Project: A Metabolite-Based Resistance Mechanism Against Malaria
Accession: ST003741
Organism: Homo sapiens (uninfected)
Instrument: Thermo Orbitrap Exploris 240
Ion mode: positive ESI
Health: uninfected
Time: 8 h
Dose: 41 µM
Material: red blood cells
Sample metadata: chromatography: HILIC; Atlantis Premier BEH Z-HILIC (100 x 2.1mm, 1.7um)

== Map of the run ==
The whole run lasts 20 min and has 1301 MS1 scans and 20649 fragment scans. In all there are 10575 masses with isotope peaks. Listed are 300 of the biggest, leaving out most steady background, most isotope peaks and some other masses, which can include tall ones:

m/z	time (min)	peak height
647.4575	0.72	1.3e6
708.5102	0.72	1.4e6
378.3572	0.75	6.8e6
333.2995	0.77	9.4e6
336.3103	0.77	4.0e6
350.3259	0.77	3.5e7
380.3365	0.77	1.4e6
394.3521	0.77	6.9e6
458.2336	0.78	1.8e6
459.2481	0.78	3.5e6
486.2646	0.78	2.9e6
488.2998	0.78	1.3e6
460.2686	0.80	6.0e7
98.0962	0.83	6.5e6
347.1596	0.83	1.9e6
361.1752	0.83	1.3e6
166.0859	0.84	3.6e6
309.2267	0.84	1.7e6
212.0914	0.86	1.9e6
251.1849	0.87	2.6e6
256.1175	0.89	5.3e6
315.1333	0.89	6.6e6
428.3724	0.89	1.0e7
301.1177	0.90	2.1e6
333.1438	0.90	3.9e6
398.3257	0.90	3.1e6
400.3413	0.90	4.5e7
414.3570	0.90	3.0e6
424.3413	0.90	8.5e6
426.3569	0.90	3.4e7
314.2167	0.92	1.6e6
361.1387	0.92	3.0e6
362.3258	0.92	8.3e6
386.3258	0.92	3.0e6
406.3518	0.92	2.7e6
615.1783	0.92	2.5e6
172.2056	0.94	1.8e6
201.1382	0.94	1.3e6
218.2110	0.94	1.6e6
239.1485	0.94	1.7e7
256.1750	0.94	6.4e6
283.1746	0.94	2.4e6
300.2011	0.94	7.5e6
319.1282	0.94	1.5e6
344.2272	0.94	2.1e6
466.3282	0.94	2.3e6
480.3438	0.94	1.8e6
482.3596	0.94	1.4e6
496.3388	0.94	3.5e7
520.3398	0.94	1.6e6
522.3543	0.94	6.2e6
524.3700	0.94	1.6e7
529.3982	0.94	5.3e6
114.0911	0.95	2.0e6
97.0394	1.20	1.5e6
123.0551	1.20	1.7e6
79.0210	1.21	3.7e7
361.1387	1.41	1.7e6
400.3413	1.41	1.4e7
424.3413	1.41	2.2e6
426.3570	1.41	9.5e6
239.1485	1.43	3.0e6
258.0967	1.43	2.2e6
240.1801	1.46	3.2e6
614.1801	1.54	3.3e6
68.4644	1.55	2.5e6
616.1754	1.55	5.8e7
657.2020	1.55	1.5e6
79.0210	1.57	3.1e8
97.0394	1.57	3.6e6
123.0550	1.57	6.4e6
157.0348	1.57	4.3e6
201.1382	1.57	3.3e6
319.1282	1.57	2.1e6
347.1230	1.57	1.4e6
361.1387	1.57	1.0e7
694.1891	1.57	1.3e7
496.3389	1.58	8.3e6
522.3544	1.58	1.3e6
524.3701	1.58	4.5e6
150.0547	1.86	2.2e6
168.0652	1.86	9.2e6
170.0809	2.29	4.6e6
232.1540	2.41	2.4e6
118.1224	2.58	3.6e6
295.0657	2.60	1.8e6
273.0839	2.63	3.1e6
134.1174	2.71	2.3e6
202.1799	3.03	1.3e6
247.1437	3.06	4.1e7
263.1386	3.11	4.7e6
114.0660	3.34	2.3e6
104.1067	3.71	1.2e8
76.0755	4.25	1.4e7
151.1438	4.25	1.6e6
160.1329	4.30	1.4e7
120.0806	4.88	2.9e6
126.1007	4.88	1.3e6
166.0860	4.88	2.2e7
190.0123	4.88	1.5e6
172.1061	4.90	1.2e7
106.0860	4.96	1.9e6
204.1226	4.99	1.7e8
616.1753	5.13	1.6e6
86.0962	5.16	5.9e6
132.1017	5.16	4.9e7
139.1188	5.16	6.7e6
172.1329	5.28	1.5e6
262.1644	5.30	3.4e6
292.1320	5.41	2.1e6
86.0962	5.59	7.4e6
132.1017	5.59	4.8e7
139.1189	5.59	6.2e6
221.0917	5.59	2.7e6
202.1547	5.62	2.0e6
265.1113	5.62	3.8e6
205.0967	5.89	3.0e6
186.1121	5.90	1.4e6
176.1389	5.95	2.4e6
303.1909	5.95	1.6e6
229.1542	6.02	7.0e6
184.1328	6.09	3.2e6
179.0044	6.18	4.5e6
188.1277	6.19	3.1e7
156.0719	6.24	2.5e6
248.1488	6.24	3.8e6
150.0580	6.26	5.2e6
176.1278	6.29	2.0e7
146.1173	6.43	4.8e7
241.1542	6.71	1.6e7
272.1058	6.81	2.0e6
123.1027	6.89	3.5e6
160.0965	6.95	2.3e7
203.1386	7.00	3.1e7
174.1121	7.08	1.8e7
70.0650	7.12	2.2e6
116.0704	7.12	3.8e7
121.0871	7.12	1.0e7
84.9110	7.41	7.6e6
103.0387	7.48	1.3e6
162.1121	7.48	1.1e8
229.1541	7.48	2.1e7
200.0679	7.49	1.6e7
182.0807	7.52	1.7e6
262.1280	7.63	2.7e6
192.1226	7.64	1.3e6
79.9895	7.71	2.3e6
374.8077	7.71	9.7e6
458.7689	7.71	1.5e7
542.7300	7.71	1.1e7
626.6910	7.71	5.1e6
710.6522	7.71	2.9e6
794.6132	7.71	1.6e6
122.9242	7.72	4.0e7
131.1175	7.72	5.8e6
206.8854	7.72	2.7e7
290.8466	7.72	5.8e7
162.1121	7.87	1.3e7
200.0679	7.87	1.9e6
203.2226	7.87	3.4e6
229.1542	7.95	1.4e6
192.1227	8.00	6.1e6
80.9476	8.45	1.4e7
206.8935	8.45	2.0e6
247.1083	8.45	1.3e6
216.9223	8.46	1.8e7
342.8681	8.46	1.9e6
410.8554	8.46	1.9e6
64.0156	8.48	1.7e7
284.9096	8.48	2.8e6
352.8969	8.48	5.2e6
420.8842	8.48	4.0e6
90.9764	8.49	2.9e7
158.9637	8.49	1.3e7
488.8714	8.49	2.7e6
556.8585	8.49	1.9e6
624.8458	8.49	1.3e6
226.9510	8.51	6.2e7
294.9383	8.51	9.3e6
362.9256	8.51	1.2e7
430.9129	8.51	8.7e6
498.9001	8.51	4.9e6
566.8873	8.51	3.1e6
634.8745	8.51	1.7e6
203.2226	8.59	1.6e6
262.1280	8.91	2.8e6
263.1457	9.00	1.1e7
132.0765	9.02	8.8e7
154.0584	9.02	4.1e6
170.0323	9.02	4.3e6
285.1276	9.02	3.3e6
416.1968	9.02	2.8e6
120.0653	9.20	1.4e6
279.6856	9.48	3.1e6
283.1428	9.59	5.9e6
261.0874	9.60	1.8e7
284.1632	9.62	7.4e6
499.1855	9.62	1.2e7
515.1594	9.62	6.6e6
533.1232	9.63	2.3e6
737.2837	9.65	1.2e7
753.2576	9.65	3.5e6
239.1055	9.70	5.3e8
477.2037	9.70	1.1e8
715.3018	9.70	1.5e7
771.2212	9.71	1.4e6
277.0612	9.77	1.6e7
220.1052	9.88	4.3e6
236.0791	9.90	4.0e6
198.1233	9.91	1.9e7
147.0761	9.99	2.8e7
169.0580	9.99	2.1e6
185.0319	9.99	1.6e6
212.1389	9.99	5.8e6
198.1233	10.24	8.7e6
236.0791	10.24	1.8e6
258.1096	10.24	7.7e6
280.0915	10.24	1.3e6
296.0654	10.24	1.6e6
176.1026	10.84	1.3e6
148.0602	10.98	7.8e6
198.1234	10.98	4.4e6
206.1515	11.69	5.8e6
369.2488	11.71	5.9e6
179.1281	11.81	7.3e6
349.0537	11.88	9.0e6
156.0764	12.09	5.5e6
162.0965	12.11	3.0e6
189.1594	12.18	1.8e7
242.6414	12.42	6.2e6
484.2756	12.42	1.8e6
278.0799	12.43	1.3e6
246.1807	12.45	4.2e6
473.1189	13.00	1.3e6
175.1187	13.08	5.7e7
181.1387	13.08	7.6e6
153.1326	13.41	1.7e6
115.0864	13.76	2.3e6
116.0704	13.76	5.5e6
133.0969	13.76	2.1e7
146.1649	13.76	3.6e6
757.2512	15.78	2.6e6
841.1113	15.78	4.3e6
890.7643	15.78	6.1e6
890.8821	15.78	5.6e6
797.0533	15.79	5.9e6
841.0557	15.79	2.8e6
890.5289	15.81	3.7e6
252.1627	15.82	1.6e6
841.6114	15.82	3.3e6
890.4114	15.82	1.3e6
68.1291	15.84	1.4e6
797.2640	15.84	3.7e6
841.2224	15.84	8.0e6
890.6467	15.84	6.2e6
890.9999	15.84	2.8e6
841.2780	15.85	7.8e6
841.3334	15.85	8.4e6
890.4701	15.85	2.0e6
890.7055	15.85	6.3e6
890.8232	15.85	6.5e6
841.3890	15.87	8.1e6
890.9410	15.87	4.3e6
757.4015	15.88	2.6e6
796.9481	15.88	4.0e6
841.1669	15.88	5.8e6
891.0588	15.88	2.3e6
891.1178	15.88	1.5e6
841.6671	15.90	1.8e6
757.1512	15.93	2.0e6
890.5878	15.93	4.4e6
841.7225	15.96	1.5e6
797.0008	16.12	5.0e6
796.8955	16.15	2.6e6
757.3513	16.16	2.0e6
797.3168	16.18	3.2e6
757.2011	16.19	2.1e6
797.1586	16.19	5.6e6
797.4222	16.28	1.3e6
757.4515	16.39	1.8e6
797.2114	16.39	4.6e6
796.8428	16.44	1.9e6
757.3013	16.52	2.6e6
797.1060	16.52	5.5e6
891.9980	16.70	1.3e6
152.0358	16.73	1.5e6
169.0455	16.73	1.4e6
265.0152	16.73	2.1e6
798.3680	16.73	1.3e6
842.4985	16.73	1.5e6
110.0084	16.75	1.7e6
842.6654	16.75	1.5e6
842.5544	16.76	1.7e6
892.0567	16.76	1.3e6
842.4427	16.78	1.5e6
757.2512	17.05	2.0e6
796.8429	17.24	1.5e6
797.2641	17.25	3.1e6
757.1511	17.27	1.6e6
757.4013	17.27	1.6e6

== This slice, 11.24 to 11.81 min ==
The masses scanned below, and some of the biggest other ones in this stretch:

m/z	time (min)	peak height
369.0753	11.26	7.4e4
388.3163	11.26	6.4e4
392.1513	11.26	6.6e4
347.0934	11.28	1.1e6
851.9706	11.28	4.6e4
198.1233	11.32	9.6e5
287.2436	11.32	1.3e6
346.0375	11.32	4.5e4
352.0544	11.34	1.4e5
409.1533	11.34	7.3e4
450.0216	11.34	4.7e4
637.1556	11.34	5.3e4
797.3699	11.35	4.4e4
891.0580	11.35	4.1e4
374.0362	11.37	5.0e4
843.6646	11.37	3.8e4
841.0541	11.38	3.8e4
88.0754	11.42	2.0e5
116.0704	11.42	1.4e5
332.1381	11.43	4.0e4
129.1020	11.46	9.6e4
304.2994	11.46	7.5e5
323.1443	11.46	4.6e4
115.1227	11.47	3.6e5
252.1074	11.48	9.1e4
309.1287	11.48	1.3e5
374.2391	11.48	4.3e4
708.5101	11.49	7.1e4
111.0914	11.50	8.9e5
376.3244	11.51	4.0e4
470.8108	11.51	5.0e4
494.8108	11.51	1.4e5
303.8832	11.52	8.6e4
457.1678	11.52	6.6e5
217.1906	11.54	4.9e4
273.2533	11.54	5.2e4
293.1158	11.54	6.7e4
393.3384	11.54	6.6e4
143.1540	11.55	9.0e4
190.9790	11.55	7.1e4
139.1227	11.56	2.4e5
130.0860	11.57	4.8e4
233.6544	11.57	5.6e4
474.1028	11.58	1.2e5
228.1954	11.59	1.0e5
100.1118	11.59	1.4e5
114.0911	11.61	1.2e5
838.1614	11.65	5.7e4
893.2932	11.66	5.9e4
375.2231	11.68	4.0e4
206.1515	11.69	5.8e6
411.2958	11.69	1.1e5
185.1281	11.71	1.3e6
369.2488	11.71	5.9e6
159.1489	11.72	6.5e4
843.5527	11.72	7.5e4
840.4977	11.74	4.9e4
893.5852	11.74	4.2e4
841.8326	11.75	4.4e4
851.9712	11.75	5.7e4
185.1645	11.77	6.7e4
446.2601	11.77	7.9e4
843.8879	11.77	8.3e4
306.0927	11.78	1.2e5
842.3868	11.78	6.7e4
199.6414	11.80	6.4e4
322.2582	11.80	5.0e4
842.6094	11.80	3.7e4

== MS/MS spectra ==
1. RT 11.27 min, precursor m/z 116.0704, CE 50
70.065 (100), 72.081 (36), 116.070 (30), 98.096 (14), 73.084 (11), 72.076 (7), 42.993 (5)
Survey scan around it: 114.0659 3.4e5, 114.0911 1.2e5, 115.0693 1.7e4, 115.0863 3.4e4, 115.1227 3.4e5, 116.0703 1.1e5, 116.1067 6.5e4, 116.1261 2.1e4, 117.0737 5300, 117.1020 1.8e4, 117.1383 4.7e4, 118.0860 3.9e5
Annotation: Best structure, with high confidence: Proline, O=C(O)C1CCCN1 (C5H9NO2, [M+H]+). Class: Carboxylic acids and derivatives.
Chance of each structure for C5H9NO2 [M+H]+: Proline, O=C(O)C1CCCN1: 94%; not listed: 6%
Peaks: 70.065 C4H8N+ pyrrolinium (proline/pyrrolidine immonium); 72.081 C4H10N+; 116.070 C5H10NO2+ precursor

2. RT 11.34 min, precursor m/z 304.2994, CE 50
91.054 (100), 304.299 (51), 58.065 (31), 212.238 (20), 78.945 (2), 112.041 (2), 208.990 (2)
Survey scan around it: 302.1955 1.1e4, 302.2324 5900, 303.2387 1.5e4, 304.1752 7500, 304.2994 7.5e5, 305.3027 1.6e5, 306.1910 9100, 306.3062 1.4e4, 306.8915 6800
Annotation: Ion formula C21H38N+; adduct and structure open.
Peaks: 58.065 C3H8N+; 91.054 C7H7+; 212.238 C14H30N+; 304.299 C21H38N+ precursor

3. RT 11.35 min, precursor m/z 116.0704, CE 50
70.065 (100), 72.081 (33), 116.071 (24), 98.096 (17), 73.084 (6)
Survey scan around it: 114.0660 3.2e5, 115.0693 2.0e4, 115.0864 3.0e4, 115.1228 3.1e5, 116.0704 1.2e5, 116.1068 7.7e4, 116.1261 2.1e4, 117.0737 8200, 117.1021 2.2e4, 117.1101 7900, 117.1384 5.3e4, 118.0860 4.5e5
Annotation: Best structure, with high confidence: Proline, O=C(O)C1CCCN1 (C5H9NO2, [M+H]+). Class: Carboxylic acids and derivatives.
Chance of each structure for C5H9NO2 [M+H]+: Proline, O=C(O)C1CCCN1: 95%; not listed: 5%
Peaks: 70.065 C4H8N+ pyrrolinium (proline/pyrrolidine immonium); 72.081 C4H10N+; 116.071 C5H10NO2+ precursor

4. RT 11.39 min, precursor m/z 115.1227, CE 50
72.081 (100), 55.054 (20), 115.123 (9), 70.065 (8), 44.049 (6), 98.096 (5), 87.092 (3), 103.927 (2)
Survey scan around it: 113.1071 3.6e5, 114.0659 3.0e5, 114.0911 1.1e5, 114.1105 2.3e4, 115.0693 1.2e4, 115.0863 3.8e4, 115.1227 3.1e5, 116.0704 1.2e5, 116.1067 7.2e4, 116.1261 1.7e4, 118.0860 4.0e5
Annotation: C6H15N2+; most likely C6H14N2 as [M+H]+. No structure assigned.
Chance of each structure for C6H14N2 [M+H]+: 2,4,5-trimethylimidazolidine, CC1NC(C)C(C)N1: 5%; 2-methyl-1,3-diazepane, CC1NCCCCN1: 4%; N'-ethenylbutane-1,4-diamine, C=CNCCCCN: 4%; 2-(aziridin-1-yl)-2-methylpropan-1-amine, CC(C)(CN)N1CC1: 3%; not listed: 84%
Peaks: 44.049 C2H6N+; 55.054 C4H7+; 70.065 C4H8N+; 72.081 C4H10N+; 98.096 C6H12N+; 115.123 C6H15N2+ precursor

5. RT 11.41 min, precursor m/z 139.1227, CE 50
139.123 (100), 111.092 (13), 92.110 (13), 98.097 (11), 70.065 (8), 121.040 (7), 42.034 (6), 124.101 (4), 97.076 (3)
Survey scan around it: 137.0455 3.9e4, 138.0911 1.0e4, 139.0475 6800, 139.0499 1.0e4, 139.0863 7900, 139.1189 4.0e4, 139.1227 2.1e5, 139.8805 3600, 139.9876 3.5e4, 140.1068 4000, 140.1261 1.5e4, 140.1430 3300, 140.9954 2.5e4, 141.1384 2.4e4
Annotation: Ion formula C8H15N2+; adduct and structure open.
Peaks: 42.034 C2H4N+; 70.065 C4H8N+; 97.076 C5H9N2+; 98.097 C6H12N+; 111.092 C6H11N2+; 139.123 C8H15N2+ precursor

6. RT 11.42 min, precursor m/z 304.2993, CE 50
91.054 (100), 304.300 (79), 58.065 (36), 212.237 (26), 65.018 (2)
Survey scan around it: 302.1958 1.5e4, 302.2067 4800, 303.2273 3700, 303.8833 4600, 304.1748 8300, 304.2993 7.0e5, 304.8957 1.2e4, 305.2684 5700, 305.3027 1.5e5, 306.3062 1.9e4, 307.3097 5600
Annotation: [M]+ of C21H38N: Benzododecinium, CCCCCCCCCCCC[N+](C)(C)Cc1ccccc1, or an isomer much like it. Class: Benzene and substituted derivatives.
Peaks: 58.065 C3H8N+; 91.054 C7H7+; 212.237 C14H30N+; 304.300 C21H38N+ precursor

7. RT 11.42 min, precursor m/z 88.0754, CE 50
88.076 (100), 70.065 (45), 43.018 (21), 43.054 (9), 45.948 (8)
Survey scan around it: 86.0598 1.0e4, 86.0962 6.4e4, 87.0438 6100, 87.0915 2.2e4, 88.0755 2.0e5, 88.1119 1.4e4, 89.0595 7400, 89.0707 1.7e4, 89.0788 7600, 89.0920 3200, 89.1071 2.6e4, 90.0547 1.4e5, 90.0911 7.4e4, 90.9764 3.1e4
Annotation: C4H10NO+; most likely C4H9NO as [M+H]+. No structure assigned.
Peaks: 43.018 C2H3O+; 43.054 C3H7+; 70.065 C4H8N+; 88.076 C4H10NO+ precursor

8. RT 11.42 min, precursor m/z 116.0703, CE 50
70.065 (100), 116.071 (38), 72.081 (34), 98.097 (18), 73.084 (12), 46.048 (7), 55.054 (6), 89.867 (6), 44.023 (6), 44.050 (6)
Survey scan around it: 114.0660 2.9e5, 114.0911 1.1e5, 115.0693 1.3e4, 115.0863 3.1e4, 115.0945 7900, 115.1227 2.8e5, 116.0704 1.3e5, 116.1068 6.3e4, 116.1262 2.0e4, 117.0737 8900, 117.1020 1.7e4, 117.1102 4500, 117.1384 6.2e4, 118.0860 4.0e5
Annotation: Best structure, with high confidence: Proline, O=C(O)C1CCCN1 (C5H9NO2, [M+H]+).
Chance of each structure for C5H9NO2 [M+H]+: Proline, O=C(O)C1CCCN1: 92%; not listed: 8%
Peaks: 44.050 C2H6N+; 55.054 C4H7+; 70.065 C4H8N+ pyrrolinium (proline/pyrrolidine immonium); 72.081 C4H10N+; 116.071 C5H10NO2+ precursor

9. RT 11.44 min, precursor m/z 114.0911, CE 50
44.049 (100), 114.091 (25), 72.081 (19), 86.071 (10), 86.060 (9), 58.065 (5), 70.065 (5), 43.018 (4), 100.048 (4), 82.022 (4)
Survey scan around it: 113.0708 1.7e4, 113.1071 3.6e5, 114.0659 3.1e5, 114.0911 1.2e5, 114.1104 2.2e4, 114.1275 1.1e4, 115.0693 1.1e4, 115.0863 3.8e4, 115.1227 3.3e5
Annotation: Ion formula C6H12NO+; adduct and structure open.
Peaks: 43.018 C2H3O+; 44.049 C2H6N+; 58.065 C3H8N+; 70.065 C4H8N+; 72.081 C4H10N+; 86.060 C4H8NO+; 114.091 C6H12NO+ precursor

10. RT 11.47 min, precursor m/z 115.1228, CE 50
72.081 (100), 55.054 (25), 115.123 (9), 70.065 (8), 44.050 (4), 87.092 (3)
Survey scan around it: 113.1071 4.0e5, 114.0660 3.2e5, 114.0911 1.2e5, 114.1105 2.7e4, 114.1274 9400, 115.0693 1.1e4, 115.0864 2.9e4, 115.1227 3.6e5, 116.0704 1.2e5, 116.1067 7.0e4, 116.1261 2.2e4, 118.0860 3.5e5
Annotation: C6H15N2+; most likely C6H14N2 as [M+H]+. No structure assigned.
Chance of each structure for C6H14N2 [M+H]+: 2,4,5-trimethylimidazolidine, CC1NC(C)C(C)N1: 5%; 2-methyl-1,3-diazepane, CC1NCCCCN1: 4%; N'-ethenylbutane-1,4-diamine, C=CNCCCCN: 4%; 2-(aziridin-1-yl)-2-methylpropan-1-amine, CC(C)(CN)N1CC1: 3%; not listed: 84%
Peaks: 44.050 C2H6N+; 55.054 C4H7+; 70.065 C4H8N+; 72.081 C4H10N+; 115.123 C6H15N2+ precursor

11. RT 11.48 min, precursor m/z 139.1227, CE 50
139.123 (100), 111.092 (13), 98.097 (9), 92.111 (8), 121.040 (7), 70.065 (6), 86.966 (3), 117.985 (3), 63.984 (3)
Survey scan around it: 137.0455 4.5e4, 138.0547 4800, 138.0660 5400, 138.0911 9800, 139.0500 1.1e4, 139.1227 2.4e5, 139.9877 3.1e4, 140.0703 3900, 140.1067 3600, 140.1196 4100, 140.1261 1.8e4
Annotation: Ion formula C8H15N2+; adduct and structure open.
Peaks: 70.065 C4H8N+; 98.097 C6H12N+; 111.092 C6H11N2+; 139.123 C8H15N2+ precursor

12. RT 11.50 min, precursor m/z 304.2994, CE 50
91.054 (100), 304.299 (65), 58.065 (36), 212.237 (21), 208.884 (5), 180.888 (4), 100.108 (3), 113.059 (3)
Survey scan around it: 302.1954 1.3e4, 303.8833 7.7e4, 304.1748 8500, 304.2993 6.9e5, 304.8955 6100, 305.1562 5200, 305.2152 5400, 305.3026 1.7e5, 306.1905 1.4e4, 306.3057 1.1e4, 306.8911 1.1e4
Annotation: Ion formula C21H38N+; adduct and structure open. Class: Benzene and substituted derivatives.
Peaks: 58.065 C3H8N+; 91.054 C7H7+; 212.237 C14H30N+; 304.299 C21H38N+ precursor

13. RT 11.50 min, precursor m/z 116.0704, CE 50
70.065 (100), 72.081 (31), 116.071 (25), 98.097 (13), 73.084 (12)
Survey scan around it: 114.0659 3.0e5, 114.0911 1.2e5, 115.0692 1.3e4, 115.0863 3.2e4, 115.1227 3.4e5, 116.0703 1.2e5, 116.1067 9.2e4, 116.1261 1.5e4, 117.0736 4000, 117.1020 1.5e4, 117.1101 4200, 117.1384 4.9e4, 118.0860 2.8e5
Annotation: Best structure, with high confidence: Proline, O=C(O)C1CCCN1 (C5H9NO2, [M+H]+). Class: Carboxylic acids and derivatives.
Chance of each structure for C5H9NO2 [M+H]+: Proline, O=C(O)C1CCCN1: 95%; not listed: 5%
Peaks: 70.065 C4H8N+ pyrrolinium (proline/pyrrolidine immonium); 72.081 C4H10N+; 116.071 C5H10NO2+ precursor

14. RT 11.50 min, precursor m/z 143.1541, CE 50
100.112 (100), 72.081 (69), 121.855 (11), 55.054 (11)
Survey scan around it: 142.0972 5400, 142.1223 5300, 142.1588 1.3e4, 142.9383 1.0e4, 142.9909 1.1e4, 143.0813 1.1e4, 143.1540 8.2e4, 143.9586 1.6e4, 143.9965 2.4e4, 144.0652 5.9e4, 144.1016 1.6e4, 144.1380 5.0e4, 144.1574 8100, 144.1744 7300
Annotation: Ion formula C8H19N2+; adduct and structure open.
Peaks: 55.054 C4H7+; 72.081 C4H10N+; 100.112 C6H14N+

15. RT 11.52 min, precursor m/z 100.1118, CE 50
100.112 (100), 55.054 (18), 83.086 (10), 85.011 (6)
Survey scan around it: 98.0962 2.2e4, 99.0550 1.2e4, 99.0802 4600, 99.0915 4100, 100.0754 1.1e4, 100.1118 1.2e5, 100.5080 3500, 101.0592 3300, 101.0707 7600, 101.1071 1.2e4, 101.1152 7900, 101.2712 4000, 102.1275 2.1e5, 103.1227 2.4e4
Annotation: Ion formula C6H14N+; adduct and structure open.
Peaks: 55.054 C4H7+; 83.086 C6H11+; 100.112 C6H14N+ precursor

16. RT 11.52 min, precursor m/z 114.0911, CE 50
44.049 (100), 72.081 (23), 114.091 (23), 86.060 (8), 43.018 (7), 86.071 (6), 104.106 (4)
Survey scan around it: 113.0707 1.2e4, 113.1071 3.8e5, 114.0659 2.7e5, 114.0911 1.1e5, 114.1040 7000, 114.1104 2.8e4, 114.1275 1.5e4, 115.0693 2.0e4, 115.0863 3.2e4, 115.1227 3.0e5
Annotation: Ion formula C6H12NO+; adduct and structure open.
Peaks: 43.018 C2H3O+; 44.049 C2H6N+; 72.081 C4H10N+; 86.060 C4H8NO+; 114.091 C6H12NO+ precursor

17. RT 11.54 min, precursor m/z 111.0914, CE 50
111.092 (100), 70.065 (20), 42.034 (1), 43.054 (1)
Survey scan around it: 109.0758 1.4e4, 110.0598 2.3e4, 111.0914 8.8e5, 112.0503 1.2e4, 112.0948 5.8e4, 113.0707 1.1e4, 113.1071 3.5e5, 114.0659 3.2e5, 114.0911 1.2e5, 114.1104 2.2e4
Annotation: Ion formula C6H11N2+; adduct and structure open.
Peaks: 42.034 C2H4N+; 43.054 C3H7+; 70.065 C4H8N+; 111.092 C6H11N2+ precursor

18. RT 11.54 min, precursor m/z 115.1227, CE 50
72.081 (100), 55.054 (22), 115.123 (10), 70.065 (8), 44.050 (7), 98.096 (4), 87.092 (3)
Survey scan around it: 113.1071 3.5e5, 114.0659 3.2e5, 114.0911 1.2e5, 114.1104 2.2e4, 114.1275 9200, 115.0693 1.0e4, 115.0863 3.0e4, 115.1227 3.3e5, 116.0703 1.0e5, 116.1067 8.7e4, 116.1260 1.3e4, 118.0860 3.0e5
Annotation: C6H15N2+; most likely C6H14N2 as [M+H]+. No structure assigned.
Chance of each structure for C6H14N2 [M+H]+: 2,4,5-trimethylimidazolidine, CC1NC(C)C(C)N1: 5%; 2-methyl-1,3-diazepane, CC1NCCCCN1: 4%; N'-ethenylbutane-1,4-diamine, C=CNCCCCN: 4%; 2-(aziridin-1-yl)-2-methylpropan-1-amine, CC(C)(CN)N1CC1: 3%; not listed: 84%
Peaks: 44.050 C2H6N+; 55.054 C4H7+; 70.065 C4H8N+; 72.081 C4H10N+; 98.096 C6H12N+; 115.123 C6H15N2+ precursor

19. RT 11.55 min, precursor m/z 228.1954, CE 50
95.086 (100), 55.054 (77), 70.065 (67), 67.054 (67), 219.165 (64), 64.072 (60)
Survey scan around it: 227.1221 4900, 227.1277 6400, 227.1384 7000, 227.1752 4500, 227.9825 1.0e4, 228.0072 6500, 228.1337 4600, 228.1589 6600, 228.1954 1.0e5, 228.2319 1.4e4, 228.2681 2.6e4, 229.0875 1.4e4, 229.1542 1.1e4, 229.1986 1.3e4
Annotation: Ion formula C13H26NO2+; adduct and structure open.
Peaks: 55.054 C4H7+; 67.054 C5H7+; 70.065 C4H8N+; 95.086 C7H11+

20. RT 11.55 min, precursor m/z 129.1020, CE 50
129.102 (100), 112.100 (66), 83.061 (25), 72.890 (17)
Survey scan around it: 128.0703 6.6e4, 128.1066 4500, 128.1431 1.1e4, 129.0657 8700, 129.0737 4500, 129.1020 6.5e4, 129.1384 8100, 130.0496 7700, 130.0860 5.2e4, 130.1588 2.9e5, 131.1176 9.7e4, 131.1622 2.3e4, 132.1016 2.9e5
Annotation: Ion formula C6H13N2O+; adduct and structure open.
Chance of each structure for C6H12N2O [M+H]+: N-(3,4,5,6-tetrahydro-2H-azepin-7-yl)hydroxylamine, ONC1=NCCCCC1: 37%; not listed: 63%
Peaks: 83.061 C4H7N2+; 129.102 C6H13N2O+ precursor

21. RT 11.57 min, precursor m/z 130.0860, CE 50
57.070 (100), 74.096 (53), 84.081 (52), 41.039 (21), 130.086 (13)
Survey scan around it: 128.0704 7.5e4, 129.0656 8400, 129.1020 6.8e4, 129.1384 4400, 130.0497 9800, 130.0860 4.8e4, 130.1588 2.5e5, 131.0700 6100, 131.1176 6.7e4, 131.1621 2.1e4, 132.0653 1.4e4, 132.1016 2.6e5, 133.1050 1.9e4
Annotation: C6H12NO2+; most likely C6H11NO2 as [M+H]+. No structure assigned.
Chance of each structure for C6H11NO2 [M+H]+: Pipecolic acid, O=C(O)C1CCCCN1: 21%; 2-imino-4-methylpentanoic acid, CC(C)CC(=N)C(=O)O: 3%; not listed: 76%
Peaks: 41.039 C3H5+; 57.070 C4H9+; 74.096 C4H12N+; 84.081 C5H10N+; 130.086 C6H12NO2+ precursor

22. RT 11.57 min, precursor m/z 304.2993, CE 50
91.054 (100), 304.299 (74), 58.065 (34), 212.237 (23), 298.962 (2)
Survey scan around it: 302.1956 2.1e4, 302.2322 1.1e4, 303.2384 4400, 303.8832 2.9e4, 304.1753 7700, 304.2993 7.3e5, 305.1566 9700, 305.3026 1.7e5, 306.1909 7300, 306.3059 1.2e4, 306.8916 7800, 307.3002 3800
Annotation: [M]+ of C21H38N: Benzododecinium, CCCCCCCCCCCC[N+](C)(C)Cc1ccccc1, or an isomer much like it. Class: Benzene and substituted derivatives.
Peaks: 58.065 C3H8N+; 91.054 C7H7+; 212.237 C14H30N+; 304.299 C21H38N+ precursor

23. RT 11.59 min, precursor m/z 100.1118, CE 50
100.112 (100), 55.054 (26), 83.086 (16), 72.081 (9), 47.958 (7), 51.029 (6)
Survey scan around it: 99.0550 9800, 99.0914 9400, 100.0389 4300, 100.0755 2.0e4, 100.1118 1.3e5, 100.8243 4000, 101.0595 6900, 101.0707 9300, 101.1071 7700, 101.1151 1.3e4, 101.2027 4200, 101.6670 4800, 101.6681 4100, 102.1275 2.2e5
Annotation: Ion formula C6H14N+; adduct and structure open. Class: Organonitrogen compounds.
Peaks: 55.054 C4H7+; 72.081 C4H10N+; 83.086 C6H11+; 100.112 C6H14N+ precursor

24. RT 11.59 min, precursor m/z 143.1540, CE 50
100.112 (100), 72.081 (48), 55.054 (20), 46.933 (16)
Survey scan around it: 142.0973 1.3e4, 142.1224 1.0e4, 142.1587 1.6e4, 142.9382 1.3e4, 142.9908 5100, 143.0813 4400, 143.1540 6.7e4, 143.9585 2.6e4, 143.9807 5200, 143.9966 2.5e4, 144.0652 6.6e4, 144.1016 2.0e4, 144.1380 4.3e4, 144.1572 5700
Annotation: Ion formula C8H19N2+; adduct and structure open.
Peaks: 55.054 C4H7+; 72.081 C4H10N+; 100.112 C6H14N+

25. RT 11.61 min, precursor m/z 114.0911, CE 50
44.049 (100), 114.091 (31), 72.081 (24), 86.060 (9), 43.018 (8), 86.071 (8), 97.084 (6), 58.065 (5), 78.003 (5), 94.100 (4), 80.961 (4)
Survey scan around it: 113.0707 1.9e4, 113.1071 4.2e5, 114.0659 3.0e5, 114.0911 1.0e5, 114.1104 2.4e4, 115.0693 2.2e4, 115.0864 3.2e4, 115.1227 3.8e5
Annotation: Ion formula C6H12NO+; adduct and structure open.
Peaks: 43.018 C2H3O+; 44.049 C2H6N+; 58.065 C3H8N+; 72.081 C4H10N+; 86.060 C4H8NO+; 114.091 C6H12NO+ precursor

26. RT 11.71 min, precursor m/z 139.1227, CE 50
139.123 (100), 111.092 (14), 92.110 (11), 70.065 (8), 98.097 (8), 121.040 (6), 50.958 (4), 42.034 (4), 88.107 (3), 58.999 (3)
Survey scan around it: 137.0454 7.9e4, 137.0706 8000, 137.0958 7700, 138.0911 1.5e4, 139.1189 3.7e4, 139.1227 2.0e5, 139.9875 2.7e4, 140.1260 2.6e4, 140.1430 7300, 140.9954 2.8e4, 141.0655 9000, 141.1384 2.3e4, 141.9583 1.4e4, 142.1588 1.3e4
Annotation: Ion formula C8H15N2+; adduct and structure open.
Peaks: 42.034 C2H4N+; 70.065 C4H8N+; 98.097 C6H12N+; 111.092 C6H11N2+; 139.123 C8H15N2+ precursor

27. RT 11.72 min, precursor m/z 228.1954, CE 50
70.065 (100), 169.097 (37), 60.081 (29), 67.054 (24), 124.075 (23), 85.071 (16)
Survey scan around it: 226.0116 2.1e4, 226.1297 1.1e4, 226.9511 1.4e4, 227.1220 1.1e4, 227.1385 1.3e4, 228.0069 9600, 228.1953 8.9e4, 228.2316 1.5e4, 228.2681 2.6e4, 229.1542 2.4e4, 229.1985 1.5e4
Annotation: Ion formula C13H26NO2+; adduct and structure open.
Peaks: 60.081 C3H10N+; 67.054 C5H7+; 70.065 C4H8N+; 124.075 C7H10NO+

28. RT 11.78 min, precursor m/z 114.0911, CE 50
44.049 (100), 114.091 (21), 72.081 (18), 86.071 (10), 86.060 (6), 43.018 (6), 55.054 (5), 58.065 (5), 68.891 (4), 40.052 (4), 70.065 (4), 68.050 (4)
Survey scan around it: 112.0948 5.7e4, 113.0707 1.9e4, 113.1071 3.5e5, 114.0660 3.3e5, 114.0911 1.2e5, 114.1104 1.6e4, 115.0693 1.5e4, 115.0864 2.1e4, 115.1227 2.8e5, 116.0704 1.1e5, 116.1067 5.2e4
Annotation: Ion formula C6H12NO+; adduct and structure open.
Peaks: 43.018 C2H3O+; 44.049 C2H6N+; 55.054 C4H7+; 58.065 C3H8N+; 72.081 C4H10N+; 86.060 C4H8NO+; 114.091 C6H12NO+ precursor

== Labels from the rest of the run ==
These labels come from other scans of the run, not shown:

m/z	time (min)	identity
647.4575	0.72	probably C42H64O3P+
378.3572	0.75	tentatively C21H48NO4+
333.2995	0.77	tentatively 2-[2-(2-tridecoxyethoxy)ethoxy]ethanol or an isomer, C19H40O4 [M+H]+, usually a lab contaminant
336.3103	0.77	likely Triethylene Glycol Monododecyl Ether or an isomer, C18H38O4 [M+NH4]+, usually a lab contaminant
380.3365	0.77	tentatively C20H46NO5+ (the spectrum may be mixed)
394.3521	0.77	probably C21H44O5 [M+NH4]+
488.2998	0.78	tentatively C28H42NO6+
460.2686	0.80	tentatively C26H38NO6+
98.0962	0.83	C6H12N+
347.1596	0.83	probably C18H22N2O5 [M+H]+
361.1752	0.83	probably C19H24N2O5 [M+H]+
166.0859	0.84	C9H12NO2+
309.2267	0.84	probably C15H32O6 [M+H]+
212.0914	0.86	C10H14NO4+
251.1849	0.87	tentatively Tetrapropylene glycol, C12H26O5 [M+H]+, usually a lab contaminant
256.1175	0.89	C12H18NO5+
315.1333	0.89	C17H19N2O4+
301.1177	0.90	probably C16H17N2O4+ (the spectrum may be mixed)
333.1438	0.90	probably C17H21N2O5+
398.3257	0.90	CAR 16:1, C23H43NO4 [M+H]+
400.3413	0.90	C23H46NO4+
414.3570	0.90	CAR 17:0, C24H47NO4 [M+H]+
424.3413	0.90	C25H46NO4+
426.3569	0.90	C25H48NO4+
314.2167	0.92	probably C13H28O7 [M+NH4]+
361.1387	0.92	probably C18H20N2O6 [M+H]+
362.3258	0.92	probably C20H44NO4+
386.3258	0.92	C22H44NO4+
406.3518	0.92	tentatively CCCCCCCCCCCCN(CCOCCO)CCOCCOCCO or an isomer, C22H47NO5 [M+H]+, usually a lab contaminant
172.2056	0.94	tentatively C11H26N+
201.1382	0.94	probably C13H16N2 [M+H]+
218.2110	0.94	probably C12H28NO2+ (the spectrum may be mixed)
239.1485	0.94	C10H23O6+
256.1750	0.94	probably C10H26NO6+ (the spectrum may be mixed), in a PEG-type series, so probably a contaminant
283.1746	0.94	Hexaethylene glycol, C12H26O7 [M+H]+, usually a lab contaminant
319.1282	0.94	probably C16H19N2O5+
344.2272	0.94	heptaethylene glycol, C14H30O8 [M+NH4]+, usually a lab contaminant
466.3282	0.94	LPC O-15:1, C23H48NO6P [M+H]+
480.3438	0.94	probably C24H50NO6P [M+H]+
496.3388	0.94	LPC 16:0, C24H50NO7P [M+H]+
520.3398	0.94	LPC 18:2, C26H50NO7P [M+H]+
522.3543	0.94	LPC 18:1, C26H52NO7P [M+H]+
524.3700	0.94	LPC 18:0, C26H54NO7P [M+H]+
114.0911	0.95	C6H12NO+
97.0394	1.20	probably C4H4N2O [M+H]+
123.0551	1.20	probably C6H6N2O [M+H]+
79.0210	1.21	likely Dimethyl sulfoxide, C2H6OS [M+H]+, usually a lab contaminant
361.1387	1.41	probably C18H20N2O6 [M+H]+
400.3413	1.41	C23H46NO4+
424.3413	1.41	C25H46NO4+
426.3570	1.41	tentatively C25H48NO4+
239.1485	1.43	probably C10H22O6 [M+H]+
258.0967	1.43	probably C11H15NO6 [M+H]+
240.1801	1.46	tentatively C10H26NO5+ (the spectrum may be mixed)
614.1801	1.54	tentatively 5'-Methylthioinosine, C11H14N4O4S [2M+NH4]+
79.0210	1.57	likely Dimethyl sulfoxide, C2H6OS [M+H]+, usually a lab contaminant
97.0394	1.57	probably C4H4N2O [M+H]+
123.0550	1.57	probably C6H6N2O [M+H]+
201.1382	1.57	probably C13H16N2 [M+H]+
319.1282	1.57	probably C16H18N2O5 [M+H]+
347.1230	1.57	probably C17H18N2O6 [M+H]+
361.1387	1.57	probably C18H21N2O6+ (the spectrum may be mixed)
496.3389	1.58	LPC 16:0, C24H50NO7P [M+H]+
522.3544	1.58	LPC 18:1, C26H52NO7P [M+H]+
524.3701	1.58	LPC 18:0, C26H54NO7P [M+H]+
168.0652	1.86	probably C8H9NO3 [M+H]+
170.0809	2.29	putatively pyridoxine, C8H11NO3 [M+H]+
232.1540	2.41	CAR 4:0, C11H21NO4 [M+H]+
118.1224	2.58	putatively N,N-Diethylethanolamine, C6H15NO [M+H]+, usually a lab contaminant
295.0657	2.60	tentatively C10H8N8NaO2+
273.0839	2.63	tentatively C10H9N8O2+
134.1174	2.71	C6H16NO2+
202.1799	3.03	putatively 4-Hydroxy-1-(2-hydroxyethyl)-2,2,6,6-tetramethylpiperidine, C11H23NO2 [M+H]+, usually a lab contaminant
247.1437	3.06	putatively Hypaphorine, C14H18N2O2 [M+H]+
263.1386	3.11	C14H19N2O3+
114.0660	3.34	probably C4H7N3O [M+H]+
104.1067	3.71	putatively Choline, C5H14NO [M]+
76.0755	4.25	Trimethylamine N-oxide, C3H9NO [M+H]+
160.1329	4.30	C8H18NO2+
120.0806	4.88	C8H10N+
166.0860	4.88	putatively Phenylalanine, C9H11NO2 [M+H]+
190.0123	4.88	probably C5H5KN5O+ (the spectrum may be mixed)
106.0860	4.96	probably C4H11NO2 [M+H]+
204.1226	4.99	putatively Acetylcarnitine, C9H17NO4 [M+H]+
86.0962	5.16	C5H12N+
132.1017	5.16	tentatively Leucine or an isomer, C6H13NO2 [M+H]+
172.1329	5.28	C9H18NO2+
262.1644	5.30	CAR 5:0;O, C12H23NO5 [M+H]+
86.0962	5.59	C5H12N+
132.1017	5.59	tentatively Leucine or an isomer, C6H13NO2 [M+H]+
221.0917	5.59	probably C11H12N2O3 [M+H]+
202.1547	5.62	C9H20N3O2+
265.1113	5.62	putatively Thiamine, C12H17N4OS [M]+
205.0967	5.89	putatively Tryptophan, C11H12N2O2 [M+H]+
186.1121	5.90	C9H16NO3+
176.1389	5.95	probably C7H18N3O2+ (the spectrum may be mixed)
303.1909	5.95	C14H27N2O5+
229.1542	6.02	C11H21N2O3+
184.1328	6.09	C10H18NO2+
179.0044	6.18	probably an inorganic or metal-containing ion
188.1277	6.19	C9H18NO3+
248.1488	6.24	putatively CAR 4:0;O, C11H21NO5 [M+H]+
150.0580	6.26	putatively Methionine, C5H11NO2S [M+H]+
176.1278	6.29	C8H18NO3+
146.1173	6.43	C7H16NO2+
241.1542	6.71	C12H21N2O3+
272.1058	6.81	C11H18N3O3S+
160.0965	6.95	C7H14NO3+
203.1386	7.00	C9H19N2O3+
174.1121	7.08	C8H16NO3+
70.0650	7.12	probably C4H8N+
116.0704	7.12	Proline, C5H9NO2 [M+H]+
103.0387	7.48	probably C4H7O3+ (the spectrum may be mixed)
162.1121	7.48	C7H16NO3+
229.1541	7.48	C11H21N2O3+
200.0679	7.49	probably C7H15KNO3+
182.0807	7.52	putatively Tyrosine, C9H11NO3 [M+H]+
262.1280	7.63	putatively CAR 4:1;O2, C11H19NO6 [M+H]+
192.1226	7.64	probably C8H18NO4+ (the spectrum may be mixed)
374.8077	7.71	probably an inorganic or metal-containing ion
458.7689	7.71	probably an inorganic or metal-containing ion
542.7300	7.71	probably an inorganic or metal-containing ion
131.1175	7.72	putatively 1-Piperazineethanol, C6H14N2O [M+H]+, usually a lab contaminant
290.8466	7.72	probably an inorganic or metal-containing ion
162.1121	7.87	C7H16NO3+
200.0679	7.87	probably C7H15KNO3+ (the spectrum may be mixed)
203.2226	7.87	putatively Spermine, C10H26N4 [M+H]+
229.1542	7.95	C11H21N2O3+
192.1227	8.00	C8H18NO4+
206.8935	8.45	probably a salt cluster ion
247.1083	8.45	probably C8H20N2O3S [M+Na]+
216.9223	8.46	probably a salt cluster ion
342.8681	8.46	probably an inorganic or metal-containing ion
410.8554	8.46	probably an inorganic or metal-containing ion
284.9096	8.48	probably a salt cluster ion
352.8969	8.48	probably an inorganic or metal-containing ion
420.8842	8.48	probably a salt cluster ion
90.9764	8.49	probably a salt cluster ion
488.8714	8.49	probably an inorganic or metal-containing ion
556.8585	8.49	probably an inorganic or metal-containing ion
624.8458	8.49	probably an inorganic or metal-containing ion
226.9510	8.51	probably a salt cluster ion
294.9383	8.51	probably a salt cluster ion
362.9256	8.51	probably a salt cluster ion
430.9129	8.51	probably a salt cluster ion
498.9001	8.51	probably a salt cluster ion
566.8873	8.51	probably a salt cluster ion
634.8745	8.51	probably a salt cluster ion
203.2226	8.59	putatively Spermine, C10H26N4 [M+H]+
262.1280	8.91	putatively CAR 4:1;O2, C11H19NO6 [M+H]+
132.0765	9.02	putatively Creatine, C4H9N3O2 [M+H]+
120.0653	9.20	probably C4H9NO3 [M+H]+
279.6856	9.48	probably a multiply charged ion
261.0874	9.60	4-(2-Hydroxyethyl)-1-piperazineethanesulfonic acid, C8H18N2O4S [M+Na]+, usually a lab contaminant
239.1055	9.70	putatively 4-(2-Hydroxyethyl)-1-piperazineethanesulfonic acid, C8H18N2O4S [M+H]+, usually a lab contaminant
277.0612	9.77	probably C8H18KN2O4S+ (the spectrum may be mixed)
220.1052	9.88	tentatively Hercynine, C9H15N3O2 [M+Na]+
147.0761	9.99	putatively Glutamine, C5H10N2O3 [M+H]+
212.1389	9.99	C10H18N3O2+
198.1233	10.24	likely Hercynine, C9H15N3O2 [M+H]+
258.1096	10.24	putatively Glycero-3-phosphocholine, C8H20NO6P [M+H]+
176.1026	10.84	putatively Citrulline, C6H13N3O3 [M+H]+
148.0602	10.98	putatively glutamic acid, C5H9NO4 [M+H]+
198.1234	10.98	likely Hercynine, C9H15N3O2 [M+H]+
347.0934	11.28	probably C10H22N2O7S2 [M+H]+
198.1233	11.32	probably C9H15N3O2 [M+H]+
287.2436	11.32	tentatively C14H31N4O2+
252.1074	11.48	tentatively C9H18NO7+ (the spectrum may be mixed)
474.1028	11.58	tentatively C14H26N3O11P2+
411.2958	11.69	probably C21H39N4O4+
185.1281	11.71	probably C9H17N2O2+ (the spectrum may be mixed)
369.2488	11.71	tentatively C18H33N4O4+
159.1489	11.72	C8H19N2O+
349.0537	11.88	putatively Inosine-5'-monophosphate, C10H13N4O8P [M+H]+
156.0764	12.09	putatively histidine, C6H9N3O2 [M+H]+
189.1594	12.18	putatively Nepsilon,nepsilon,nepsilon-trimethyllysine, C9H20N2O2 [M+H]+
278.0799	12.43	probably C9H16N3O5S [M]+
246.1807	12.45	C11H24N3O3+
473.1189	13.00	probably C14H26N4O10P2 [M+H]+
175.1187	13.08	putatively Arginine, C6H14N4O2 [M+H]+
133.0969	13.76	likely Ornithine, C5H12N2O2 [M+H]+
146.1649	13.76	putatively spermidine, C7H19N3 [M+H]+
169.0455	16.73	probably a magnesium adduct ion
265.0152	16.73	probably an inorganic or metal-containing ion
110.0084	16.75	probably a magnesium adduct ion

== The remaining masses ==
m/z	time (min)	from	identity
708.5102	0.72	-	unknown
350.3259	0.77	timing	probably [M+NH4]+ of the molecule that gives 333.2995 (tentatively 2-[2-(2-tridecoxyethoxy)ethoxy]ethanol or an isomer), usually a lab contaminant
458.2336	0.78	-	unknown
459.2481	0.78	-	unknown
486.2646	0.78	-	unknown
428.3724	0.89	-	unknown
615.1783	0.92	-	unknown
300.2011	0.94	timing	probably [M+NH4]+ of the molecule that gives 283.1746 (Hexaethylene glycol), usually a lab contaminant
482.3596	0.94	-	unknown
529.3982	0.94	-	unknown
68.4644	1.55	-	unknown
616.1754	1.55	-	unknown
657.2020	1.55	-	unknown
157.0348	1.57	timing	probably [2M+H]+ of the molecule that gives 79.0210 (likely Dimethyl sulfoxide), usually a lab contaminant
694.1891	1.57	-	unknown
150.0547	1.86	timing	probably [M+H-H2O]+ of the molecule that gives 168.0652 (C8H9NO3)
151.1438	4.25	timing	probably [2M+H]+ of the molecule that gives 76.0755 (Trimethylamine N-oxide)
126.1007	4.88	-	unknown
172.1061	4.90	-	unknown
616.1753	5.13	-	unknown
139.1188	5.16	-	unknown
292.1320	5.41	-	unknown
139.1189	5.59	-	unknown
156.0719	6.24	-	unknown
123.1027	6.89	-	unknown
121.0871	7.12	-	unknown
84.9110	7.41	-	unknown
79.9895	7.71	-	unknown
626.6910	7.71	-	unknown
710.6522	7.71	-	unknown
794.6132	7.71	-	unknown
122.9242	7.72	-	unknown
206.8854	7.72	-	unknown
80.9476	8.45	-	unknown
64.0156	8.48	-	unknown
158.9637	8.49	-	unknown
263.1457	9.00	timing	probably [2M+H]+ of the molecule that gives 132.0765 (putatively Creatine)
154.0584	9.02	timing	probably [M+Na]+ of the molecule that gives 132.0765 (putatively Creatine)
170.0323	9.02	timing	probably [M+K]+ of the molecule that gives 132.0765 (putatively Creatine)
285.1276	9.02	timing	probably [2M+Na]+ of the molecule that gives 132.0765 (putatively Creatine)
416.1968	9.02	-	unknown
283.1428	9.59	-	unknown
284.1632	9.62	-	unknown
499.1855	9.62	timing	probably [2M+Na]+ of the molecule that gives 261.0874 (C8H18N2O4S), usually a lab contaminant
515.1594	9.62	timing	probably [2M+K]+ of the molecule that gives 261.0874 (C8H18N2O4S), usually a lab contaminant
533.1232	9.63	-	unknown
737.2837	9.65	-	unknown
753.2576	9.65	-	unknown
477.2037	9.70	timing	probably [2M+H]+ of the molecule that gives 239.1055 (C8H18N2O4S), usually a lab contaminant
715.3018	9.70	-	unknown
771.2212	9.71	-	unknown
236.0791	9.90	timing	probably [M+K]+ of the molecule that gives 220.1052 (tentatively Hercynine)
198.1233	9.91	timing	probably [M+H]+ of the molecule that gives 220.1052 (tentatively Hercynine)
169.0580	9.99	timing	probably [M+Na]+ of the molecule that gives 147.0761 (putatively Glutamine)
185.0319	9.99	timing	probably [M+K]+ of the molecule that gives 147.0761 (putatively Glutamine)
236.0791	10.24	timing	probably [M+K]+ of the molecule that gives 198.1233 (likely Hercynine)
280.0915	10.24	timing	probably [M+Na]+ of the molecule that gives 258.1096 (putatively Glycero-3-phosphocholine)
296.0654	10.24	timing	probably [M+K]+ of the molecule that gives 258.1096 (putatively Glycero-3-phosphocholine)
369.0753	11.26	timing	probably [M+Na]+ of the molecule that gives 347.0934 (C10H22N2O7S2)
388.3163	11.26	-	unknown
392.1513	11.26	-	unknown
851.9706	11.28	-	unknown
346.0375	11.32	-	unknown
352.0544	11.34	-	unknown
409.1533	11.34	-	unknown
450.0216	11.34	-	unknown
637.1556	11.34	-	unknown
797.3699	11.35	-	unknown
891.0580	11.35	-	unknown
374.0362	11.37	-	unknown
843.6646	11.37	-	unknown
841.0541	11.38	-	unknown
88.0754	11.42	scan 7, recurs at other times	probably C4H9NO [M+H]+ (perhaps background, or a peak's tail)
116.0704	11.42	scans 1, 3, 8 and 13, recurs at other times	Proline, C5H9NO2 [M+H]+ (perhaps background, or a peak's tail)
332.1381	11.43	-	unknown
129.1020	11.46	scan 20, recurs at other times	C6H13N2O+ (perhaps background, or a peak's tail)
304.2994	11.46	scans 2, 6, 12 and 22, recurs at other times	Benzododecinium or an isomer, C21H38N [M]+, usually a lab contaminant (perhaps background, or a peak's tail)
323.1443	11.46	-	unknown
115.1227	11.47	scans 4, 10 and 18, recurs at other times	probably C6H14N2 [M+H]+ (perhaps background, or a peak's tail)
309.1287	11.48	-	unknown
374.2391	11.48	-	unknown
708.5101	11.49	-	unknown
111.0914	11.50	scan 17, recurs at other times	C6H11N2+ (perhaps background, or a peak's tail)
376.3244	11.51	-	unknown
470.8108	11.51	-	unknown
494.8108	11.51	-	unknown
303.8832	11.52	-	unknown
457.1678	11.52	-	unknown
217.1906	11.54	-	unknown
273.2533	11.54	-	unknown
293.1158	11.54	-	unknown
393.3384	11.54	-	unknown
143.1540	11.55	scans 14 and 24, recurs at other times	C8H19N2+ (perhaps background, or a peak's tail)
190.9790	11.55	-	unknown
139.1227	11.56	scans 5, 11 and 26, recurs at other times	C8H15N2+ (perhaps background, or a peak's tail)
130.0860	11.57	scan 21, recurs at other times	probably C6H11NO2 [M+H]+ (perhaps background, or a peak's tail)
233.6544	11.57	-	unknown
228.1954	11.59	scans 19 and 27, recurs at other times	C13H26NO2+ (perhaps background, or a peak's tail)
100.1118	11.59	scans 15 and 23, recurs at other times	C6H14N+ (perhaps background, or a peak's tail)
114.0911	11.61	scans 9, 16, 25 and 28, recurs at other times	C6H12NO+ (perhaps background, or a peak's tail)
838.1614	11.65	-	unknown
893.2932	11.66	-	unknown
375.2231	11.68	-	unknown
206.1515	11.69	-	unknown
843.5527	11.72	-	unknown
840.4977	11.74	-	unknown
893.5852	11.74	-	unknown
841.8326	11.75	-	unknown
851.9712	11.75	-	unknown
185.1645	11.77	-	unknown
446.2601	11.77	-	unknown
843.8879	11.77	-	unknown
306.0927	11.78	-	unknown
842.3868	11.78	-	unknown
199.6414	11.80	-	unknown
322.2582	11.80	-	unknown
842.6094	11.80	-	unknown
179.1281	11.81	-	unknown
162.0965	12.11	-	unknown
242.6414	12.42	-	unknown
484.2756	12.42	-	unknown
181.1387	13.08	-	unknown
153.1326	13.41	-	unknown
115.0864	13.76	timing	probably [M+H-H2O]+ of the molecule that gives 133.0969 (likely Ornithine)
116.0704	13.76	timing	probably [M+H-NH3]+ of the molecule that gives 133.0969 (likely Ornithine)
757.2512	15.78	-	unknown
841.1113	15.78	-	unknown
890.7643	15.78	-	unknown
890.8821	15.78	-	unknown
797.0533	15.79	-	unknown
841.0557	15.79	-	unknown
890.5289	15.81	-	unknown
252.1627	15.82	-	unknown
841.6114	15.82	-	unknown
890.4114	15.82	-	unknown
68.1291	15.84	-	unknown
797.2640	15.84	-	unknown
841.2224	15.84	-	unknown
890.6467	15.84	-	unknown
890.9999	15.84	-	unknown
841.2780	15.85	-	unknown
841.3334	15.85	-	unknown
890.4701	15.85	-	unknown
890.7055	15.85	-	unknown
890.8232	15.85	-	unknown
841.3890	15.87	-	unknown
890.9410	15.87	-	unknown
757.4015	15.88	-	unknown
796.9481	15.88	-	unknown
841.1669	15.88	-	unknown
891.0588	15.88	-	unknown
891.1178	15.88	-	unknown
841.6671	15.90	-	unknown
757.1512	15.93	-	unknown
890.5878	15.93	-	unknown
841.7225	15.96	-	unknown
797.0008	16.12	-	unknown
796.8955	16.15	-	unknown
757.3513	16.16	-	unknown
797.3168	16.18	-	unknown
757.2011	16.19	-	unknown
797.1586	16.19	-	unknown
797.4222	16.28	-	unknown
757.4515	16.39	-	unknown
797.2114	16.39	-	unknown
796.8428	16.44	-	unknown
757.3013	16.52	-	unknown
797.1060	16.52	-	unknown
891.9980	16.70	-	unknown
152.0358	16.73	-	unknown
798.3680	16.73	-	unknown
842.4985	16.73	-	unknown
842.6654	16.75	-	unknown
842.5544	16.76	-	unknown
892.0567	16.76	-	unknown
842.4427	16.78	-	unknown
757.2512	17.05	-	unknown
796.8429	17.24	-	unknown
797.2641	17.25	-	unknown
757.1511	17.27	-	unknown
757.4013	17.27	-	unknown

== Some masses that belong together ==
- At 0.77 min, 2 masses probably come from one molecule, tentatively 2-[2-(2-tridecoxyethoxy)ethoxy]ethanol or an isomer (C19H40O4), usually a lab contaminant: 333.2995 [M+H]+ and 350.3259 [M+NH4]+.
- At 0.94 min, 2 masses probably come from one molecule, Hexaethylene glycol (C12H26O7), usually a lab contaminant: 283.1746 [M+H]+ and 300.2011 [M+NH4]+.
- At 1.57 min, 2 masses probably come from one molecule, likely Dimethyl sulfoxide (C2H6OS), usually a lab contaminant: 79.0210 [M+H]+ and 157.0348 [2M+H]+.
- At 1.86 min, 2 masses probably come from one molecule, C8H9NO3: 168.0652 [M+H]+ and 150.0547 [M+H-H2O]+.
- At 4.25 min, 2 masses probably come from one molecule, Trimethylamine N-oxide (C3H9NO): 76.0755 [M+H]+ and 151.1438 [2M+H]+.
- At 9.02 min, 5 masses probably come from one molecule, putatively Creatine (C4H9N3O2): 132.0765 [M+H]+, 154.0584 [M+Na]+, 170.0323 [M+K]+, 263.1457 [2M+H]+ and 285.1276 [2M+Na]+.
- At 9.60 min, 3 masses probably come from one molecule, 4-(2-Hydroxyethyl)-1-piperazineethanesulfonic acid (C8H18N2O4S), usually a lab contaminant: 261.0874 [M+Na]+, 499.1855 [2M+Na]+ and 515.1594 [2M+K]+.
- At 9.70 min, 2 masses probably come from one molecule, putatively 4-(2-Hydroxyethyl)-1-piperazineethanesulfonic acid (C8H18N2O4S), usually a lab contaminant: 239.1055 [M+H]+ and 477.2037 [2M+H]+.
- At 9.88 min, 3 masses probably come from one molecule, tentatively Hercynine (C9H15N3O2): 220.1052 [M+Na]+, 198.1233 [M+H]+ and 236.0791 [M+K]+.
- At 9.99 min, 3 masses probably come from one molecule, putatively Glutamine (C5H10N2O3): 147.0761 [M+H]+, 169.0580 [M+Na]+ and 185.0319 [M+K]+.
- At 10.24 min, 2 masses probably come from one molecule, likely Hercynine (C9H15N3O2): 198.1233 [M+H]+ and 236.0791 [M+K]+.
- At 10.24 min, 3 masses probably come from one molecule, putatively Glycero-3-phosphocholine (C8H20NO6P): 258.1096 [M+H]+, 280.0915 [M+Na]+ and 296.0654 [M+K]+.
- At 11.28 min, 2 masses probably come from one molecule, C10H22N2O7S2: 347.0934 [M+H]+ and 369.0753 [M+Na]+.
- At 13.76 min, 3 masses probably come from one molecule, likely Ornithine (C5H12N2O2): 133.0969 [M+H]+, 115.0864 [M+H-H2O]+ and 116.0704 [M+H-NH3]+.